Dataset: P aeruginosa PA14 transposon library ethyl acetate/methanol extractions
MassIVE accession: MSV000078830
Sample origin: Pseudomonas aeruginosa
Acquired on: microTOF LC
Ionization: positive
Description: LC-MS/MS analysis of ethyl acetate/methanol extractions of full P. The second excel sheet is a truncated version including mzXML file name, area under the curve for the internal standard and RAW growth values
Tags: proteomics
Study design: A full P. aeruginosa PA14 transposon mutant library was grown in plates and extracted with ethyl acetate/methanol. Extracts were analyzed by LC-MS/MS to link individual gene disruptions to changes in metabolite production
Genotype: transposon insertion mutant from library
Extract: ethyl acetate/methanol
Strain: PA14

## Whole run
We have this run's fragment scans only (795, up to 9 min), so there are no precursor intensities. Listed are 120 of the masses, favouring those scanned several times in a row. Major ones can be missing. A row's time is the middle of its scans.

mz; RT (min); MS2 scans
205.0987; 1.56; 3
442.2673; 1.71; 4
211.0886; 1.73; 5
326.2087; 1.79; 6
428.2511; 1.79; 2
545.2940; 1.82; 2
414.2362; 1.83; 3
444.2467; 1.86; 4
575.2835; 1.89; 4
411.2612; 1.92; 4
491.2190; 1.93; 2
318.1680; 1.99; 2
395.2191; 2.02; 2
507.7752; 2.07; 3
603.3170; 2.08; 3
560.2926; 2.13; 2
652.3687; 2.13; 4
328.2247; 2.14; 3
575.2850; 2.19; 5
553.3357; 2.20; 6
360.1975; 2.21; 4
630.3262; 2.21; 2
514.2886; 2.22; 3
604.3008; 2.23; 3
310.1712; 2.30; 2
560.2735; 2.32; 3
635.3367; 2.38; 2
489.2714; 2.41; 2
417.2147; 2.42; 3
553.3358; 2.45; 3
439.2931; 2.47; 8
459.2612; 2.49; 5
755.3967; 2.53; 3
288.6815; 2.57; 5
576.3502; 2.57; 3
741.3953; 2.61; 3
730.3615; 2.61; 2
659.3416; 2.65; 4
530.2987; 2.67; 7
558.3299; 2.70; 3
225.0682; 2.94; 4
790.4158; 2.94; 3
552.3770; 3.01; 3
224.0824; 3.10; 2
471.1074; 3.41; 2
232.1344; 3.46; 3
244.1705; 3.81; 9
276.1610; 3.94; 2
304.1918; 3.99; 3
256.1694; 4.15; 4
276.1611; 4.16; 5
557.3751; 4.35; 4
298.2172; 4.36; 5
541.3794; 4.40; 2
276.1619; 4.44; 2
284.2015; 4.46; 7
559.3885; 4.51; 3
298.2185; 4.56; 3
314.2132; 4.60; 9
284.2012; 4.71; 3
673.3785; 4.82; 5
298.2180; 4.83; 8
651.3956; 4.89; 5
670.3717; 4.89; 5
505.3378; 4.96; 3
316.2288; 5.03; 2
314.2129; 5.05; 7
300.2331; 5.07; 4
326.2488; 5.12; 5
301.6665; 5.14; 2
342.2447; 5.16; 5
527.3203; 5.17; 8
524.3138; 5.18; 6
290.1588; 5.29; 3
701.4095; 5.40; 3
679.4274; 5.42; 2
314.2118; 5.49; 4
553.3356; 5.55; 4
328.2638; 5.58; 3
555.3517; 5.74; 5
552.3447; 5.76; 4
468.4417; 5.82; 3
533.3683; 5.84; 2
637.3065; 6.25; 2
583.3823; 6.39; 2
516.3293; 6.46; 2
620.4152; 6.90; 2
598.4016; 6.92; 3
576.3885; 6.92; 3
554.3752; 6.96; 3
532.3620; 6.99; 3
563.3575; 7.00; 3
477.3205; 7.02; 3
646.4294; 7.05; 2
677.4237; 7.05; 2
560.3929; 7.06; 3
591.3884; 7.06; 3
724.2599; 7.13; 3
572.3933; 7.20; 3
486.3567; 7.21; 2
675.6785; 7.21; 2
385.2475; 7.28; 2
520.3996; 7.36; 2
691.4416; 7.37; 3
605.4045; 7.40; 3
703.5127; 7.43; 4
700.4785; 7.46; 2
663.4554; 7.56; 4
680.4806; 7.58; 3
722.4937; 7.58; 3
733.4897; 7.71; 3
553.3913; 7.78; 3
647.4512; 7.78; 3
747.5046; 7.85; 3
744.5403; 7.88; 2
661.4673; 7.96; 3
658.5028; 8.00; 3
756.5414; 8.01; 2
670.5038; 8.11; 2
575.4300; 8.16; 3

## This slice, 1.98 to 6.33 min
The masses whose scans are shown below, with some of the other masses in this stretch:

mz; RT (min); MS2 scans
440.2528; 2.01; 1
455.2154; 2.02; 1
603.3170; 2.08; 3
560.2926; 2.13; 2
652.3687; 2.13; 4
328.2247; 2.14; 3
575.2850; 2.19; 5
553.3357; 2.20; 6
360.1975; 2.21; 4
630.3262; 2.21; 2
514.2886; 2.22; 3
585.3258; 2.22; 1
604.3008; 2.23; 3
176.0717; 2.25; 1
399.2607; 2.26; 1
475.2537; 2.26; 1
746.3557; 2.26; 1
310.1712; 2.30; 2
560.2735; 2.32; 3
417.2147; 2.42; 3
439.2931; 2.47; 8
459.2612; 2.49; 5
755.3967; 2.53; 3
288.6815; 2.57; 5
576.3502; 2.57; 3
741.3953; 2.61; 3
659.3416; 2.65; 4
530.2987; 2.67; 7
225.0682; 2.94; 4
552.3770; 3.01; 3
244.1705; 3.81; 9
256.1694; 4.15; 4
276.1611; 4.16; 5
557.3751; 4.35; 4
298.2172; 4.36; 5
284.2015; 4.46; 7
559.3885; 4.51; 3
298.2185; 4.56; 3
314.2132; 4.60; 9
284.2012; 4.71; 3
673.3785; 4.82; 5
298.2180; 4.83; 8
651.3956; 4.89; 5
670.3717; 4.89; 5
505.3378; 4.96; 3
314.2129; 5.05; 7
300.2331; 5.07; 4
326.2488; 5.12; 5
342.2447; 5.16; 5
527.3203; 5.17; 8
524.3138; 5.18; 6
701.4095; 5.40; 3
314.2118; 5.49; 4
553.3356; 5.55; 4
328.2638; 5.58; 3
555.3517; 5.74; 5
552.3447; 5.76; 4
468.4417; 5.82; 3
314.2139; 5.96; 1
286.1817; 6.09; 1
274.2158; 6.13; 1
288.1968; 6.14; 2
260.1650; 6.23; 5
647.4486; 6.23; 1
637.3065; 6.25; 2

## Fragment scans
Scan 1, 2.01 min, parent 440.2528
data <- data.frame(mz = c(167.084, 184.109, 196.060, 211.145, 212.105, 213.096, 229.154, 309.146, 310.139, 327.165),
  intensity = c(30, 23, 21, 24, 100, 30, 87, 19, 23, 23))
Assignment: Ion C20H34N5O6+, likely [M+H]+ of C20H33N5O6; structure open. This scan alone may not settle the call.
Chance of each structure for C20H33N5O6 [M+H]+: CCC(C)C(N)C(=O)N1CCCC1C(=O)NC(CC(N)=O)C(=O)N1CCCC1C(=O)O (in silico) (0.05); CC(C)CC(N)C(=O)N1CCCC1C(=O)NC(CC(N)=O)C(=O)N1CCCC1C(=O)O (in silico) (0.05); other (0.90)
Peak formulas, by exact mass: 167.084: C13H11+; 211.145: C11H19N2O2+; 229.154: C11H21N2O3+; 309.146: C15H21N2O5+; 310.139: C14H20N3O5+; 327.165: C14H23N4O5+

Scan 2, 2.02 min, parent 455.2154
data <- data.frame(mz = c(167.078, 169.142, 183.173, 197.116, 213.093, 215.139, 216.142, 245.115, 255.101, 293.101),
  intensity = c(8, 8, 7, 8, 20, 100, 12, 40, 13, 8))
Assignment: Ion C20H31N4O8+, likely [M+H]+ of C20H30N4O8; structure open. This scan alone may not settle the call.
Chance of each structure for C20H30N4O8 [M+H]+: CC(C)C(NC(=O)C1CCCN1C(=O)C(CCC(=O)O)NC(=O)C1CCC(=O)N1)C(=O)O (in silico) (0.18); other (0.82)
Peak formulas, by exact mass: 197.116: C11H17O3+; 213.093: C14H13O2+; 215.139: C10H19N2O3+

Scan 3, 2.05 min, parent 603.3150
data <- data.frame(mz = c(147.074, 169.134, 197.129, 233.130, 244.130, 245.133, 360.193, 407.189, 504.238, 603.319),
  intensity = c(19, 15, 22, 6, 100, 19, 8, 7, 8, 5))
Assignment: Likely CC(C)C(N)C(=O)N1CCCC1C(=O)NC(Cc1ccc(O)cc1)C(=O)N1CCCC1C(=O)NC(CCC(N)=O)C(=O)O or a close isomer (C29H42N6O8, [M+H]+). Likely class: Polypeptides.
Peak formulas, by exact mass: 169.134: C9H17N2O+; 197.129: C10H17N2O2+; 244.130: C10H18N3O4+; 504.238: C25H34N3O8+ (C4H9N3 lost); 603.319: precursor

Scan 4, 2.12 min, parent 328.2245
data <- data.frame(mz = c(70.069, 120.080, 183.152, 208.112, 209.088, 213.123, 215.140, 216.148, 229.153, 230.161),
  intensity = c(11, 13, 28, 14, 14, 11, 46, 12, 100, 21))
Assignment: Tentative composition C16H30N3O4+.
Chance of each structure for C16H29N3O4 [M+H]+: CCC(C)C(NC(=O)C1CCCN1C(=O)C(N)C(C)C)C(=O)O (0.14); Ile-Pro-Val, CCC(C)C(N)C(=O)N1CCCC1C(=O)NC(C(=O)O)C(C)C (0.10); Diprotin B, CC(C)CC(NC(=O)C1CCCN1C(=O)C(N)C(C)C)C(=O)O (0.10); other (0.66)
Peak formulas, by exact mass: 120.080: C8H10N+; 213.123: C10H17N2O3+; 215.140: C10H19N2O3+; 216.148: C13H18N3+; 229.153: C11H21N2O3+ (C5H9NO lost)

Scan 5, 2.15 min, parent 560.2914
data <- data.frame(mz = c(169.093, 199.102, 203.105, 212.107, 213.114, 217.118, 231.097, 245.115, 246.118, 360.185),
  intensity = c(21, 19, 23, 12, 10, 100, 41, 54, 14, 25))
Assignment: Ion C24H42N5O10+, likely [M+H]+ of C24H41N5O10; structure open. Likely class: Polypeptides. This scan alone may not settle the call.
Chance of each structure for C24H41N5O10 [M+H]+: CCC(C)C(NC(=O)C(CCC(=O)O)NC(=O)C(N)C(C)O)C(=O)N1CCCC1C(=O)NC(C(=O)O)C(C)O (in silico) (0.11); CC(C)CC(NC(=O)C(CCC(=O)O)NC(=O)C(N)C(C)O)C(=O)N1CCCC1C(=O)NC(C(=O)O)C(C)O (in silico) (0.07); other (0.82)
Peak formulas, by exact mass: 199.102: C4H15N4O5+; 212.107: C14H14NO+; 217.118: C9H17N2O4+; 231.097: C9H15N2O5+

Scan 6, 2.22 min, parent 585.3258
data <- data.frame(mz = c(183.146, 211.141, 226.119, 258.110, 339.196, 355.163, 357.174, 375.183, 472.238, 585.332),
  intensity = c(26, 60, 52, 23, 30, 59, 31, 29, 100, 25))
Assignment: Ion C26H45N6O9+, likely [M+H]+ of C26H44N6O9; structure open. This scan alone may not settle the call.
Peak formulas, by exact mass: 211.141: C6H19N4O4+; 226.119: C10H16N3O3+; 339.196: C11H27N6O6+; 355.163: C15H23N4O6+; 472.238: C20H34N5O8+

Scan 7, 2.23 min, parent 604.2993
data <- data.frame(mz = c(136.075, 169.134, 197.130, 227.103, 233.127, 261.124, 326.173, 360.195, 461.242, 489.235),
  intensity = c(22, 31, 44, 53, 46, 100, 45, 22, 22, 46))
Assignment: Likely beta-casochemotide-1, CC(C)C(NC(=O)C1CCCN1C(=O)C(N)Cc1ccc(O)cc1)C(=O)NC(CCC(=O)O)C(=O)N1CCCC1C(=O)O or a close isomer (C29H41N5O9, [M+H]+). Likely class: Polypeptides.
Peak formulas, by exact mass: 136.075: C8H10NO+; 169.134: C9H17N2O+; 197.130: C10H17N2O2+; 227.103: C10H15N2O4+; 489.235: C24H33N4O7+

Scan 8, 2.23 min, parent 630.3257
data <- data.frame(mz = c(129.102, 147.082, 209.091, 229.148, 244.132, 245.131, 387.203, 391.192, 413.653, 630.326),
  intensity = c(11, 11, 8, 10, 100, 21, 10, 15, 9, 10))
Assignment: Ion C30H44N7O8+, likely [M+H]+ of C30H43N7O8; structure open. Likely class: Polypeptides. This scan alone may not settle the call.
Chance of each structure for C30H43N7O8 [M+H]+: NCCCCC(NC(=O)C1CCC(=O)N1)C(=O)NC(Cc1ccccc1)C(=O)N1CCCC1C(=O)NC(CCC(N)=O)C(=O)O (in silico) (0.20); other (0.80)
Peak formulas, by exact mass: 129.102: C6H13N2O+; 147.082: C10H11O+; 209.091: C10H13N2O3+; 630.326: precursor

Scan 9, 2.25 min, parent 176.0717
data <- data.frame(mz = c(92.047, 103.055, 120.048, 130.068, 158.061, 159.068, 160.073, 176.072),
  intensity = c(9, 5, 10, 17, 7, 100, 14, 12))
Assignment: Ion C10H10NO2+, likely [M+H]+ of C10H9NO2; structure open. This scan alone may not settle the call.
Chance of each structure for C10H9NO2 [M+H]+: Cc1cc(O)c2ccccc2[n+]1[O-] (in silico) (0.14); other (0.86)
Peak formulas, by exact mass: 103.055: C8H7+ (C2H3NO2 lost); 158.061: C10H8NO+ (H2O lost); 176.072: precursor

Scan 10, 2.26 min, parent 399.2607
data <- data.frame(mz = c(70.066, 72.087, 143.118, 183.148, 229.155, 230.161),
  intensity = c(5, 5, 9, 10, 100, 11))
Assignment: Ion C19H35N4O5+, likely [M+H]+ of C19H34N4O5; structure open.
Chance of each structure for C19H34N4O5 [M+H]+: CCC(C)C(NC(=O)C1CCCN1C(=O)C(NC(=O)C(C)N)C(C)C)C(=O)O (0.19); other (0.81)
Peak formulas, by exact mass: 70.066: C4H8N+; 143.118: C7H15N2O+; 183.148: C10H19N2O+; 229.155: C11H21N2O3+

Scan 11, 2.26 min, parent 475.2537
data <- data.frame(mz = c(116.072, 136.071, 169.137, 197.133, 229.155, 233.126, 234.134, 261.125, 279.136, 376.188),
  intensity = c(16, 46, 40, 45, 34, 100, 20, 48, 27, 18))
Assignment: Tentative composition C24H35N4O6+. This scan alone may not settle the call.
Peak formulas, by exact mass: 116.072: C5H10NO2+; 136.071: C3H10N3O3+; 197.133: C15H17+; 229.155: C11H21N2O3+; 234.134: C10H20NO5+; 376.188: C19H26N3O5+ (C5H9NO lost)

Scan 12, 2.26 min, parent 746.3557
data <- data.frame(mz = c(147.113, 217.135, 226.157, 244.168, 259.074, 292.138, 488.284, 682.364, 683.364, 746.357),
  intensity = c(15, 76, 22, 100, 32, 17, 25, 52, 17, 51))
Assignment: Ion C35H52N7O9S+, likely [M+H]+ of C35H51N7O9S; structure open. Likely class: Polypeptides.
Chance of each structure for C35H51N7O9S [M+H]+: CS(=O)CCC(NC(=O)C1CCC(=O)N1)C(=O)N1CCCC1C(=O)NC(Cc1ccccc1)C(=O)N1CCCC1C(=O)NC(CCCCN)C(=O)O (in silico) (0.22); other (0.78)
Peak formulas, by exact mass: 147.113: C6H15N2O2+; 746.357: precursor

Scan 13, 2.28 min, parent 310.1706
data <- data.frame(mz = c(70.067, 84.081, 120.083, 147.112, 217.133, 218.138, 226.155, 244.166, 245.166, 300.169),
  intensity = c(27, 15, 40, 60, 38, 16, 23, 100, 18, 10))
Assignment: Tentative composition C19H21FN3+. This scan alone may not settle the call. Some main peaks are unassigned, so the spectrum may be mixed.

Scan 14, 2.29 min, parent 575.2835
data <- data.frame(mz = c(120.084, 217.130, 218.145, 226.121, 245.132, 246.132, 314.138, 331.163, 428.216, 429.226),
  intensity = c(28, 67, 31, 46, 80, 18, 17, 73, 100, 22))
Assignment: Likely NC(=O)CCC(NC(=O)C1CCCN1C(=O)C1CCCN1C(=O)C(N)Cc1ccccc1)C(=O)NC(CO)C(=O)O or a close isomer (C27H38N6O8, [M+H]+). Likely class: Polypeptides.
Peak formulas, by exact mass: 217.130: C8H17N4O3+; 226.121: C15H16NO+; 245.132: C19H17+; 246.132: C11H20NO5+

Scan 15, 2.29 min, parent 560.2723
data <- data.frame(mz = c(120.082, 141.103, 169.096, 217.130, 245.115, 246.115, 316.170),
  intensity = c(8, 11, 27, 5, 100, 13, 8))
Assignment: Likely CC(N)C(=O)N1CCCC1C(=O)NC(Cc1ccccc1)C(=O)N1CCCC1C(=O)NC(CCC(=O)O)C(=O)O or a close isomer (C27H37N5O8, [M+H]+). Likely class: Polypeptides.
Peak formulas, by exact mass: 120.082: C8H10N+; 141.103: C7H13N2O+; 169.096: C8H13N2O2+; 217.130: C8H17N4O3+

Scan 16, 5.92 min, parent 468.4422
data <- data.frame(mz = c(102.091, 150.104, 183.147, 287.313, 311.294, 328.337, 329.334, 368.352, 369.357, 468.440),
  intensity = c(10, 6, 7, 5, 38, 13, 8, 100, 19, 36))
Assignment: [M+H]+ of C29H57NO3; a weak lead is CCCCCCCCCCCCCCCCCC(=O)OCCN1C(C)(C)CC(O)CC1(C)C or something close to it. Likely class: Fatty Acyls.
Peak formulas, by exact mass: 102.091: C5H12NO+; 311.294: C20H39O2+; 368.352: C23H46NO2+; 468.440: precursor

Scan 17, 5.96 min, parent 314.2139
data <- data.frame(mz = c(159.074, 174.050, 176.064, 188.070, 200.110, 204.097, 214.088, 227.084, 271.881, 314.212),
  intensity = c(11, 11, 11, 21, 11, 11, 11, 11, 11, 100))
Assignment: Tentative composition C20H28NO2+. This scan alone may not settle the call.

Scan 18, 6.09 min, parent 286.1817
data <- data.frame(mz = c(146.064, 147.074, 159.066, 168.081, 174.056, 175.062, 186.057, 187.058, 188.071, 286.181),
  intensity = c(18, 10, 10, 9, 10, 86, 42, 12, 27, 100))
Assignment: Ion C18H24NO2+, likely [M+H]+ of C18H23NO2; structure open. Likely class: Quinolines and derivatives.
Peak formulas, by exact mass: 168.081: C12H10N+; 174.056: C10H8NO2+; 186.057: C11H8NO2+; 188.071: C11H10NO2+ (C7H14 lost); 286.181: precursor

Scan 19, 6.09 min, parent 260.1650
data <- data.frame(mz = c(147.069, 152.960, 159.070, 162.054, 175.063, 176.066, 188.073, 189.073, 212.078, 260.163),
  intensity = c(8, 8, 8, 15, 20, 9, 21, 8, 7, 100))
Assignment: Ion C16H22NO2+, likely [M+H]+ of C16H21NO2; structure open.

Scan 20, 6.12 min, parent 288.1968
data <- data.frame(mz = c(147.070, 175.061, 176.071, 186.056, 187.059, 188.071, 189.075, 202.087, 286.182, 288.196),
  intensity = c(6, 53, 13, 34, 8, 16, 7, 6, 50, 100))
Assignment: Composition C18H26NO2+; not identified further.

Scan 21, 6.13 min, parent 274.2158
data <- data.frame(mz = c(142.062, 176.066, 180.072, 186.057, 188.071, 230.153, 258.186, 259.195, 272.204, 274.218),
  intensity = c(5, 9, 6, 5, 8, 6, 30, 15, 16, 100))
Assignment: Composition C18H28NO+; not identified further. This scan alone may not settle the call.

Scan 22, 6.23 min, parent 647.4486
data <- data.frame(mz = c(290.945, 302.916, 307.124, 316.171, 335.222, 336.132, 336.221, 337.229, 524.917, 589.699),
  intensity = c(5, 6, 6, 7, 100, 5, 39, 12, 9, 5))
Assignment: Tentative composition C36H64NaO8+.

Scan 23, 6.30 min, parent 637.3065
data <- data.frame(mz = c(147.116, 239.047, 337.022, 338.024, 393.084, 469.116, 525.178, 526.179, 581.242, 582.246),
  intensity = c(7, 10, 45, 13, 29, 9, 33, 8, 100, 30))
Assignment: Tentative composition C33H51O8P2+.
Chance of each structure for C33H50O8P2 [M+H]+: CC(C)(C)c1ccc(OP2(=O)OCC3(CO2)COP(=O)(Oc2ccc(C(C)(C)C)cc2C(C)(C)C)OC3)c(C(C)(C)C)c1 (0.47); other (0.53)
Peak formulas, by exact mass: 147.116: C11H15+; 393.084: C15H23O8P2+; 469.116: C21H27O8P2+; 525.178: C25H35O8P2+; 581.242: C29H43O8P2+ (C4H8 lost)

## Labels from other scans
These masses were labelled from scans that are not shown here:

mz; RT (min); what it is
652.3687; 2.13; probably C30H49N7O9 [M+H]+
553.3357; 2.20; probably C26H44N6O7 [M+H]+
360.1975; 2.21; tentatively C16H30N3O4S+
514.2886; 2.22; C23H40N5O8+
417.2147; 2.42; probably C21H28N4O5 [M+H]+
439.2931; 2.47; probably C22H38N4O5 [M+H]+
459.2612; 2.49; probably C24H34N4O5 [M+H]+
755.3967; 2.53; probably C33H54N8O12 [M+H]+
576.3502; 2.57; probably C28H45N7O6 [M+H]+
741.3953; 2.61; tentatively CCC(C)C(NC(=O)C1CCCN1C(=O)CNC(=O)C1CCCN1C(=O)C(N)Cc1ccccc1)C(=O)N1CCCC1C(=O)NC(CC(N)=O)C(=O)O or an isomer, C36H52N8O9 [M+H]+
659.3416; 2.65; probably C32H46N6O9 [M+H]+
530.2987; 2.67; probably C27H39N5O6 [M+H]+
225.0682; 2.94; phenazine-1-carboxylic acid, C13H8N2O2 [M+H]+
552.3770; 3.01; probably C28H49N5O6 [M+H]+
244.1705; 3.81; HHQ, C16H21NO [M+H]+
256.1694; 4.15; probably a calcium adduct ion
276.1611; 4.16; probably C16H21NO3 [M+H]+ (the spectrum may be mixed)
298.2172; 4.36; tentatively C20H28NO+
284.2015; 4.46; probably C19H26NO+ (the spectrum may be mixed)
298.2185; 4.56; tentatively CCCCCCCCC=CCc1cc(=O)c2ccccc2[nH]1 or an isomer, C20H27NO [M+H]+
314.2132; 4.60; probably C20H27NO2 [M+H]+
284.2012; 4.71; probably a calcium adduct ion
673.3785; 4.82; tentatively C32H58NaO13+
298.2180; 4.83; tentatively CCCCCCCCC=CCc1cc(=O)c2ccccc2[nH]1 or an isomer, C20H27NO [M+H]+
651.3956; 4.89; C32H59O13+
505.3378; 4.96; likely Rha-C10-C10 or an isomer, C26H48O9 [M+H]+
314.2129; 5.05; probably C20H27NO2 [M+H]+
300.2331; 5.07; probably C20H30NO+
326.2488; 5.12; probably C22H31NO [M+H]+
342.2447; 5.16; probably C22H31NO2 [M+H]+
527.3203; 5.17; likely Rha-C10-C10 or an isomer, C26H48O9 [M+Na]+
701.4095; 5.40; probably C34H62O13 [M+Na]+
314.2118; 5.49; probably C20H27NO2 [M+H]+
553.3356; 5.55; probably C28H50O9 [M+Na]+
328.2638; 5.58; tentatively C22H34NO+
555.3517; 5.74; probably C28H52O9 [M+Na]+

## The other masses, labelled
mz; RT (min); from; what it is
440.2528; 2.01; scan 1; probably C20H33N5O6 [M+H]+
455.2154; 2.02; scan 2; probably C20H30N4O8 [M+H]+
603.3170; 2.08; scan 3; likely CC(C)C(N)C(=O)N1CCCC1C(=O)NC(Cc1ccc(O)cc1)C(=O)N1CCCC1C(=O)NC(CCC(N)=O)C(=O)O or an isomer, C29H42N6O8 [M+H]+
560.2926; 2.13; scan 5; probably C24H41N5O10 [M+H]+
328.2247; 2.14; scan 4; tentatively C16H30N3O4+
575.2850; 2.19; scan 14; likely NC(=O)CCC(NC(=O)C1CCCN1C(=O)C1CCCN1C(=O)C(N)Cc1ccccc1)C(=O)NC(CO)C(=O)O or an isomer, C27H38N6O8 [M+H]+
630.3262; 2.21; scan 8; probably C30H43N7O8 [M+H]+
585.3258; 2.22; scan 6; probably C26H44N6O9 [M+H]+
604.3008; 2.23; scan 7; likely beta-casochemotide-1 or an isomer, C29H41N5O9 [M+H]+
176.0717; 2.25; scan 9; probably C10H9NO2 [M+H]+
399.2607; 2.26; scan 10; probably C19H34N4O5 [M+H]+
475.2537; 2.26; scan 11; tentatively C24H35N4O6+
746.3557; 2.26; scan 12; probably C35H51N7O9S [M+H]+
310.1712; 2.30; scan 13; tentatively C19H21FN3+ (the spectrum may be mixed)
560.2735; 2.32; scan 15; likely CC(N)C(=O)N1CCCC1C(=O)NC(Cc1ccccc1)C(=O)N1CCCC1C(=O)NC(CCC(=O)O)C(=O)O or an isomer, C27H37N5O8 [M+H]+
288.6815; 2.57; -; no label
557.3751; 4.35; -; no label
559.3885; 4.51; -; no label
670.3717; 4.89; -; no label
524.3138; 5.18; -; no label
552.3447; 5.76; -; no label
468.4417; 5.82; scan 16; tentatively CCCCCCCCCCCCCCCCCC(=O)OCCN1C(C)(C)CC(O)CC1(C)C or an isomer, C29H57NO3 [M+H]+, usually a lab contaminant
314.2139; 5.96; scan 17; tentatively C20H28NO2+
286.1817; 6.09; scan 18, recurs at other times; probably C18H23NO2 [M+H]+ (perhaps background, or a peak's tail)
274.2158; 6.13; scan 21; probably C18H28NO+
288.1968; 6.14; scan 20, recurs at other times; probably C18H26NO2+ (perhaps background, or a peak's tail)
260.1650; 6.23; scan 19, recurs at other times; probably C16H21NO2 [M+H]+ (perhaps background, or a peak's tail)
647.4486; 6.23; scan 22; tentatively C36H64NaO8+
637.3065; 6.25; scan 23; tentatively C33H51O8P2+